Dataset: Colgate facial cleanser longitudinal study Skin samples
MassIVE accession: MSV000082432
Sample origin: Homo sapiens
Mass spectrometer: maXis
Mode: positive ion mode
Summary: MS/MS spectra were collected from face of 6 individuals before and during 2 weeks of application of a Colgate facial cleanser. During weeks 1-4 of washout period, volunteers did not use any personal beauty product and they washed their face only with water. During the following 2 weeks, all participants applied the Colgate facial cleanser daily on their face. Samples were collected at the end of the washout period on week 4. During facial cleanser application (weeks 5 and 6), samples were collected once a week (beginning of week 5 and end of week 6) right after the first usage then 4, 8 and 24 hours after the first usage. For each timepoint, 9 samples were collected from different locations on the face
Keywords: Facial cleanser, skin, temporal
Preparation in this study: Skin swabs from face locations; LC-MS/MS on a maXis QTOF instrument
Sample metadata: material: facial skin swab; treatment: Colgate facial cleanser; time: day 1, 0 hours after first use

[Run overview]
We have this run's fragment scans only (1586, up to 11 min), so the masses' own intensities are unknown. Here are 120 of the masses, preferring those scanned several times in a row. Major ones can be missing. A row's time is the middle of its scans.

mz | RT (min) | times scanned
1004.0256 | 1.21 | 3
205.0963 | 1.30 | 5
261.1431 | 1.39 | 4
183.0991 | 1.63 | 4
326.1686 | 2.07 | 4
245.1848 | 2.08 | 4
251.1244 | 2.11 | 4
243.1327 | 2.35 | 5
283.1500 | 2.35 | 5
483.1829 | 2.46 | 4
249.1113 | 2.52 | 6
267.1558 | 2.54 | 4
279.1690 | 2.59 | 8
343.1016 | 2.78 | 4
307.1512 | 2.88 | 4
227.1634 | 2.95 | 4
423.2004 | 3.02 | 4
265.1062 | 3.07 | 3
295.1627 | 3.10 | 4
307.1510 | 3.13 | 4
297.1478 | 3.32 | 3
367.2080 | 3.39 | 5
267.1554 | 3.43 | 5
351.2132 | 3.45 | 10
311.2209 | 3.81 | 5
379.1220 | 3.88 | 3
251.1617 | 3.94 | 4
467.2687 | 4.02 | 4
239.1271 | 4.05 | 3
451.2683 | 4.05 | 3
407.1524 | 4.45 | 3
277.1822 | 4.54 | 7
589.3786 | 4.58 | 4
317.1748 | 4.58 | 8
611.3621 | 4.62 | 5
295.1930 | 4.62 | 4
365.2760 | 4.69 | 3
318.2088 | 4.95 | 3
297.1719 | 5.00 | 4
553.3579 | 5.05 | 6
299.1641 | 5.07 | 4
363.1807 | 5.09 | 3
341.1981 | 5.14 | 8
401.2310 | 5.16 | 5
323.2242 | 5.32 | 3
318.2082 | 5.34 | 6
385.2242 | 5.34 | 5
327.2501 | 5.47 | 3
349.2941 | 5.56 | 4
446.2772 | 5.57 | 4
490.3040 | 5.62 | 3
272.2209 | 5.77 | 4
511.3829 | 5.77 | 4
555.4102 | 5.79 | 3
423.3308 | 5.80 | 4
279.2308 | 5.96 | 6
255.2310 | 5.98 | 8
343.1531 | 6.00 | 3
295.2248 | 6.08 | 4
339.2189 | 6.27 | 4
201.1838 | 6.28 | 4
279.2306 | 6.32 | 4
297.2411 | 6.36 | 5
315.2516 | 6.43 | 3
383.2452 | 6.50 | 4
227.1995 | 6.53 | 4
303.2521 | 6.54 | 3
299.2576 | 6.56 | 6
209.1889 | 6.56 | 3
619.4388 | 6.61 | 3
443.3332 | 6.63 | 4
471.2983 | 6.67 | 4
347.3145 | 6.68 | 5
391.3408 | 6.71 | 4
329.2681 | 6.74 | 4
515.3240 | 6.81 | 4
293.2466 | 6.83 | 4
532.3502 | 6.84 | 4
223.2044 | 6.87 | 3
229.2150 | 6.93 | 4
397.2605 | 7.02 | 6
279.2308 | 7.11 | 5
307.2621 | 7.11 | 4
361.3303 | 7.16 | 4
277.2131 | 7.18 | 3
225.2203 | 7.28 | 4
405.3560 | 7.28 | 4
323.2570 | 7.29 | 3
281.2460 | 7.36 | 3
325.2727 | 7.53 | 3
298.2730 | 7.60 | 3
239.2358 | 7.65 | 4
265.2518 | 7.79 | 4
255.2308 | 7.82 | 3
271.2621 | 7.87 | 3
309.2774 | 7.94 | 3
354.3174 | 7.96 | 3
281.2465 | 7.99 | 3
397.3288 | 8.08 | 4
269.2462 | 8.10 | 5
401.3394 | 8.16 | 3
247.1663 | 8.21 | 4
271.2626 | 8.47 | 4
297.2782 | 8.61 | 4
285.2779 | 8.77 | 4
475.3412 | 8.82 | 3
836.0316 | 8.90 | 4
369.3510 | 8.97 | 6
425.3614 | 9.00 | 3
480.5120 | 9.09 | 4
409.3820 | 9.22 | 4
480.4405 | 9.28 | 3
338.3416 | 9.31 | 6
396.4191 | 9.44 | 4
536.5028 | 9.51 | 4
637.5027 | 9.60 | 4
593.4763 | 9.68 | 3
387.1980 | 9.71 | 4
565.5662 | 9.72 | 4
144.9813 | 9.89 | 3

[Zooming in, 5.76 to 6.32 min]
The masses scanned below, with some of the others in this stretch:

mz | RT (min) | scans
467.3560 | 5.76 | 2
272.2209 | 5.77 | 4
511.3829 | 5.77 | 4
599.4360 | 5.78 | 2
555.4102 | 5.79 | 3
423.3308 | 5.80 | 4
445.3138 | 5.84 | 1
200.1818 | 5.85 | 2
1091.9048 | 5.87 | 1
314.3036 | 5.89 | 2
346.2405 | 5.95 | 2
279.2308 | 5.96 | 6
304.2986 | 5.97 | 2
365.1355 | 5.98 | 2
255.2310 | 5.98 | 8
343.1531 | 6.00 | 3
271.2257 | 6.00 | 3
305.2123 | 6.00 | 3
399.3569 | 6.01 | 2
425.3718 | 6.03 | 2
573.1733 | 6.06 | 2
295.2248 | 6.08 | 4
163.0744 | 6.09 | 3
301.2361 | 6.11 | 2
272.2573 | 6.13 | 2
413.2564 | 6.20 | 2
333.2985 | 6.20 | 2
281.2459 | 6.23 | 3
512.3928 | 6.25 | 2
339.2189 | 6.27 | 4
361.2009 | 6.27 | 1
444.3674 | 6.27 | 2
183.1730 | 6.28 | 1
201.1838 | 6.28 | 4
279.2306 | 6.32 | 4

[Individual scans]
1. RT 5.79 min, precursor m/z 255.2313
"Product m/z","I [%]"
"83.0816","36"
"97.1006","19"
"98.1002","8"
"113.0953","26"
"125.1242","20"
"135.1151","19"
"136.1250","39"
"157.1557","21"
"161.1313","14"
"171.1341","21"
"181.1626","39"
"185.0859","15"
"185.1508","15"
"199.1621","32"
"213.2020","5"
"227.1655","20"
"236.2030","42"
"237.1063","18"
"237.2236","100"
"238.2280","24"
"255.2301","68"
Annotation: Ion C16H31O2+, likely [M+H]+ of C16H30O2; structure open.

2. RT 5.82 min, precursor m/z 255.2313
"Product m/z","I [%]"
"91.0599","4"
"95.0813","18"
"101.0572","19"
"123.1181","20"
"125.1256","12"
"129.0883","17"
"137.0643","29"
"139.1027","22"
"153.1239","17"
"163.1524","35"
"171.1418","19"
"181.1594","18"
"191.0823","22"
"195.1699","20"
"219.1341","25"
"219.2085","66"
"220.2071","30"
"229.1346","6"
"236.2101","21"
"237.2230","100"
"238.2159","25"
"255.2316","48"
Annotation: Ion C16H31O2+, likely [M+H]+ of C16H30O2; structure open. Some main peaks are unassigned, so the spectrum may be mixed.

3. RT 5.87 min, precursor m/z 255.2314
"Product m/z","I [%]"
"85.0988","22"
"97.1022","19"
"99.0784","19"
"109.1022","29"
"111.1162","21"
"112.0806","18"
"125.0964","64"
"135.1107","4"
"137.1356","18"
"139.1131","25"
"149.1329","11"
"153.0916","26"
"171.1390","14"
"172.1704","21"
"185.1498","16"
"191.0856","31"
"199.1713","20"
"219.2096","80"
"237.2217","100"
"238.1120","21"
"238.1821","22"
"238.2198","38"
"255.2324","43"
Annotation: Ion C16H31O2+, likely [M+H]+ of C16H30O2; structure open. (p = 0.82).
Peak formulas, by exact mass:
- 97.1022: C7H13+
- 109.1022: C8H13+
- 111.1162: C8H15+
- 125.0964: C8H13O+
- 171.1390: C10H19O2+
- 219.2096: C16H27+
- 237.2217: C16H29O+
- 255.2324: C16H31O2+ (precursor)
Structure candidates for C16H30O2 [M+H]+, most likely first:
- 5-hexadecanolide, CCCCCCCCCCCC1CCCC(=O)O1: 0.30
- 5-Dodecyldihydro-2(3H)-furanone, CCCCCCCCCCCCC1CCC(=O)O1: 0.08
- 11-hexyl-oxacycloundecan-2-one, CCCCCCC1CCCCCCCCC(=O)O1: 0.03
- other: 0.59

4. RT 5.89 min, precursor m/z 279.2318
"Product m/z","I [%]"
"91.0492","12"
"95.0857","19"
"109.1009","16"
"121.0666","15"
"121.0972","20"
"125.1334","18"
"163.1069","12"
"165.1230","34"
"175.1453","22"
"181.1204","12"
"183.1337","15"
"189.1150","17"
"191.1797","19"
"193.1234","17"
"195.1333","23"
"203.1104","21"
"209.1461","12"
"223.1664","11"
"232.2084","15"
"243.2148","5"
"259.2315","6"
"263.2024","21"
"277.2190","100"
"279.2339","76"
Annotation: The ion is C18H31O2+. A better scan would help confirm this. Some main peaks are unassigned, so the spectrum may be mixed.

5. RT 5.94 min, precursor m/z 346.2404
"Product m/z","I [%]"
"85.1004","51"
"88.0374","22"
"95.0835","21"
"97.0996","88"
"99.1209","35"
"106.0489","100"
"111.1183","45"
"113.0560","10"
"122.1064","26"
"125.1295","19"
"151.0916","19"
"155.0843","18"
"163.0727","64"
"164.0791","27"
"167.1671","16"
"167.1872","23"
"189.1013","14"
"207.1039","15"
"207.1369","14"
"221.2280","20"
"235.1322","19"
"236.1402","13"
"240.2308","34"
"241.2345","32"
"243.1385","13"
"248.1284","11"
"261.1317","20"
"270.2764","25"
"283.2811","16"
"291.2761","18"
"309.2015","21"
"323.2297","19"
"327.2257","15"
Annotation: Ion formula probably C18H36NO3S+. Some main peaks are unassigned, so the spectrum may be mixed.

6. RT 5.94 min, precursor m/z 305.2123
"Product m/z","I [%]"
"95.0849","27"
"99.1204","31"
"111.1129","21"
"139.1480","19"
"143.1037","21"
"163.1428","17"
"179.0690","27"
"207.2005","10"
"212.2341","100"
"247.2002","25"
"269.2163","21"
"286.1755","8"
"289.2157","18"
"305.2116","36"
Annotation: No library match. No confident formula. Fragments with one fitting formula: 163.1428 C7H19N2O2+, 139.1480 C10H19+.

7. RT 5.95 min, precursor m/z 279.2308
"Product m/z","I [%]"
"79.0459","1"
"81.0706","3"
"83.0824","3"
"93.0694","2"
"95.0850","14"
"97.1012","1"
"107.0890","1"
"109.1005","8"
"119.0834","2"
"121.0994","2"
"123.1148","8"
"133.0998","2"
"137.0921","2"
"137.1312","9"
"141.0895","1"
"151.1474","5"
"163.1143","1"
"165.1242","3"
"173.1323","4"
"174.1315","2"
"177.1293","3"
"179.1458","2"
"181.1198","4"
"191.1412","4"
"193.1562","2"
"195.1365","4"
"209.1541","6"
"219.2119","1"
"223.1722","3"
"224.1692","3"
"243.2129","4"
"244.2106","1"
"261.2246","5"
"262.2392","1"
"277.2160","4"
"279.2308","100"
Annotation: The ion is C18H31O2+.

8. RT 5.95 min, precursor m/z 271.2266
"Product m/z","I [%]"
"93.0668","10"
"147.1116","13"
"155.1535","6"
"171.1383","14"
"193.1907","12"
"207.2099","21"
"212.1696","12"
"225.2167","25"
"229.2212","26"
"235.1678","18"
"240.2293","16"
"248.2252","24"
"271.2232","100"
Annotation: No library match. No confident formula. Losses from the precursor: CH2O2 + H2O to 207.2099.

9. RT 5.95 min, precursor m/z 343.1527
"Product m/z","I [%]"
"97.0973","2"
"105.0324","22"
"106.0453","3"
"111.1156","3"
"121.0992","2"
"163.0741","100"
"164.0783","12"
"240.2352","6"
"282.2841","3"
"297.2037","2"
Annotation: Likely Di(propylene glycol) dibenzoate, CC(COCC(C)OC(=O)c1ccccc1)OC(=O)c1ccccc1 (C20H22O5, [M+H]+). A better scan would help confirm this. (p = 0.74).
Peak formulas, by exact mass:
- 105.0324: C7H5O+ benzoyl
- 163.0741: C10H11O2+
Structure candidates for C20H22O5 [M+H]+, most likely first:
- Di(propylene glycol) dibenzoate, CC(COCC(C)OC(=O)c1ccccc1)OC(=O)c1ccccc1: 0.74
- 2-(2-benzoyloxypropoxy)propyl benzoate, CC(COC(=O)c1ccccc1)OCC(C)OC(=O)c1ccccc1: 0.05
- other: 0.21

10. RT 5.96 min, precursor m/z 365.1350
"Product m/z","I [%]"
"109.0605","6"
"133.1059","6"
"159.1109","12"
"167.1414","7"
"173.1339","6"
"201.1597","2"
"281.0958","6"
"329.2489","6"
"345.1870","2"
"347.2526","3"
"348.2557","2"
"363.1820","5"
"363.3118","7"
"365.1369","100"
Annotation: Ion formula probably C20H22NaO5+. Another ion of the same compound would help confirm this.

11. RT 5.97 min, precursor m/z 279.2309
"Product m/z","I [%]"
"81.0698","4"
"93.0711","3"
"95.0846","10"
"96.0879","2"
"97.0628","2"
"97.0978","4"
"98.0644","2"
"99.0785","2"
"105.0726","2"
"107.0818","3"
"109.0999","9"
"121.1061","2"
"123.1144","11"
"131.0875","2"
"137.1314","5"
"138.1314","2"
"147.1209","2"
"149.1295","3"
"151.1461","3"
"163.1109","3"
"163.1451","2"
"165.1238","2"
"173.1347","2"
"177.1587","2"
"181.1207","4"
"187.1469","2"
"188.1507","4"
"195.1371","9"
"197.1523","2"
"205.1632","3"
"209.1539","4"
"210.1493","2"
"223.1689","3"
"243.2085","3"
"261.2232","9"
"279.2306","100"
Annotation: The ion is C18H31O2+.

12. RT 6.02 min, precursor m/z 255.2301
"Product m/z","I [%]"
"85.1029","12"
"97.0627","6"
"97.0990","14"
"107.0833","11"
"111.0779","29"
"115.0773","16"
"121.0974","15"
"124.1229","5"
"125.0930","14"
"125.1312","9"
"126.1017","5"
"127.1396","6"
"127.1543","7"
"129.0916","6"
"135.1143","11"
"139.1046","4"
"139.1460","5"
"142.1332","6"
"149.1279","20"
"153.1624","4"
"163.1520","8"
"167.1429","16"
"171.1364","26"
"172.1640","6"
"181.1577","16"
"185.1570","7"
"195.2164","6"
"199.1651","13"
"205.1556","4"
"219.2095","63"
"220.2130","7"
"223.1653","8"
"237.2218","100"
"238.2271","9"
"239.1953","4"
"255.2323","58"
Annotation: The ion is C16H31O2+. (p = 0.98).
Peak formulas, by exact mass:
- 125.1312: C9H17+
- 129.0916: C7H13O2+
- 153.1624: C11H21+
- 167.1429: C11H19O+
- 171.1364: C10H19O2+
- 181.1577: C12H21O+
- 219.2095: C16H27+
- 237.2218: C16H29O+
- 255.2323: C16H31O2+ (precursor)
Structure candidates for C16H30O2 [M+H]+, most likely first:
- 5-hexadecanolide, CCCCCCCCCCCC1CCCC(=O)O1: 0.18
- other: 0.82

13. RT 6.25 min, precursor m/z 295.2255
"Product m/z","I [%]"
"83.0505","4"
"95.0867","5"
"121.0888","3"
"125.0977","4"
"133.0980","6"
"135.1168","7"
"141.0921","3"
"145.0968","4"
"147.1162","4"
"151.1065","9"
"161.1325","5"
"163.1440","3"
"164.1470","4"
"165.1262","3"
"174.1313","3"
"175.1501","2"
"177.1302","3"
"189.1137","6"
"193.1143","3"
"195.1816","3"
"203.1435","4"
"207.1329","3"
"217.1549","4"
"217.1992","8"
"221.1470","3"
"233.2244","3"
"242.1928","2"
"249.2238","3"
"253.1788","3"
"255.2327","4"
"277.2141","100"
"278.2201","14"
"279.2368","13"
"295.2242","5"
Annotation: Ion C18H31O3+, likely [M+H]+ of C18H30O3; structure open. (p = 0.95).
Peak formulas, by exact mass:
- 135.1168: C10H15+
- 147.1162: C11H15+
- 161.1325: C12H17+
- 277.2141: C18H29O2+
- 295.2242: C18H31O3+ (precursor)

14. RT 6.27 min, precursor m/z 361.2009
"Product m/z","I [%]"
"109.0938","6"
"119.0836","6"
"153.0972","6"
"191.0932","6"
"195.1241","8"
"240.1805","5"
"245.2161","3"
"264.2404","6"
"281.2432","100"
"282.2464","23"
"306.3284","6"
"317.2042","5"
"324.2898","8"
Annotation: Ion formula probably C21H29O5+. Another ion of the same compound would help confirm this. Some main peaks are unassigned, so the spectrum may be mixed.

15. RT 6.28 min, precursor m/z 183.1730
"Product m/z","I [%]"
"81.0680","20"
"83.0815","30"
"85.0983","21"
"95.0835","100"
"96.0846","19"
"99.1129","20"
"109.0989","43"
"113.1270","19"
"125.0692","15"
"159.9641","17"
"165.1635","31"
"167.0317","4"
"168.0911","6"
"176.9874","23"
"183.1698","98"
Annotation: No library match. No confident formula. Losses from the precursor: H2O to 165.1635. Fragments with one fitting formula: 165.1635 C12H21+.

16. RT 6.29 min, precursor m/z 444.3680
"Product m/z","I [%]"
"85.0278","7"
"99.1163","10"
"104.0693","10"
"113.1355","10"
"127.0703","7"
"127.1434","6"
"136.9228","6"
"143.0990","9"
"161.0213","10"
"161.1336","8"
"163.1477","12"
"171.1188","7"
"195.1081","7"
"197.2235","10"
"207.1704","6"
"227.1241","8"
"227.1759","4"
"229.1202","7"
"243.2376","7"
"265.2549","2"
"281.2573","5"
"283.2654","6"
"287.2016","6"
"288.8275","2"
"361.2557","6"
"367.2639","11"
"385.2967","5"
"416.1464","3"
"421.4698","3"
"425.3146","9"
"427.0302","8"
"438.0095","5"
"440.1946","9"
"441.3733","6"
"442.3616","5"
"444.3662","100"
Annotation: Ion formula probably C25H50NO5+. A better scan would help confirm this.

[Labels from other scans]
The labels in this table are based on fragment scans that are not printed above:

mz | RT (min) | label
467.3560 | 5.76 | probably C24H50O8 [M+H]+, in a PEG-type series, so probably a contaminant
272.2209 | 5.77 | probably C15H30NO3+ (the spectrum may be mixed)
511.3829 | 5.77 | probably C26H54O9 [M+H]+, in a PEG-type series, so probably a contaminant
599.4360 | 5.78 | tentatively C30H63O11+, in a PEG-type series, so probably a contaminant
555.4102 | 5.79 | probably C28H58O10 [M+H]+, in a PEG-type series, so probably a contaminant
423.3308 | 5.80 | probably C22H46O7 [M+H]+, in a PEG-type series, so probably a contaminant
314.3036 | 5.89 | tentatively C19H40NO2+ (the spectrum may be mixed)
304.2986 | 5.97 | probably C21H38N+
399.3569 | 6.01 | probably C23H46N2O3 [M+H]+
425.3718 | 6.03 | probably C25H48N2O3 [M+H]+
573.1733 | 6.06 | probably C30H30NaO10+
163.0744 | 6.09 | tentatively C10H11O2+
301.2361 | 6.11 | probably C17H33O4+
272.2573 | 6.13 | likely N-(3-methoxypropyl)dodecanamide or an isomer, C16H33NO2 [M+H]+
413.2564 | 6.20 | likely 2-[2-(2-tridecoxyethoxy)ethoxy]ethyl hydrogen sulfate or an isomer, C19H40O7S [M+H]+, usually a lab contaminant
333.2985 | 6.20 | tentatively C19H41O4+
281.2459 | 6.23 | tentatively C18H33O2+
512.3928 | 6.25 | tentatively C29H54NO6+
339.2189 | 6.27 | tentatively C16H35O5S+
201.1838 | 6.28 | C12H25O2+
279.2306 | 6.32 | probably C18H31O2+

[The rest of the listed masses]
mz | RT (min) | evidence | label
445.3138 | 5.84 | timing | probably [M+Na]+ of the molecule that gives 423.3308 (C22H46O7), in a PEG-type series, so probably a contaminant
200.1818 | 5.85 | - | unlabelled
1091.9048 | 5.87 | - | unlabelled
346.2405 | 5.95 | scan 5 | tentatively C18H36NO3S+ (the spectrum may be mixed)
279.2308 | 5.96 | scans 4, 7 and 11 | probably C18H31O2+ (the spectrum may be mixed)
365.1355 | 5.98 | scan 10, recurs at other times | tentatively C20H22NaO5+ (perhaps background, or a peak's tail)
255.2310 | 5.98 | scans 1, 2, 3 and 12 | probably C16H30O2 [M+H]+
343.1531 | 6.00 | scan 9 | likely Di(propylene glycol) dibenzoate, C20H22O5 [M+H]+, usually a lab contaminant
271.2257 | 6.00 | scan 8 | unlabelled
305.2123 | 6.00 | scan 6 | unlabelled
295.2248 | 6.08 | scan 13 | probably C18H30O3 [M+H]+
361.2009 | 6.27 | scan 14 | tentatively C21H29O5+ (the spectrum may be mixed)
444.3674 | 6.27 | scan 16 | tentatively C25H50NO5+
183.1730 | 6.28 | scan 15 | unlabelled

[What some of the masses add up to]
- At 5.80 min, 2 masses probably come from one molecule, C22H46O7, in a PEG-type series, so probably a contaminant: 423.3308 [M+H]+ and 445.3138 [M+Na]+.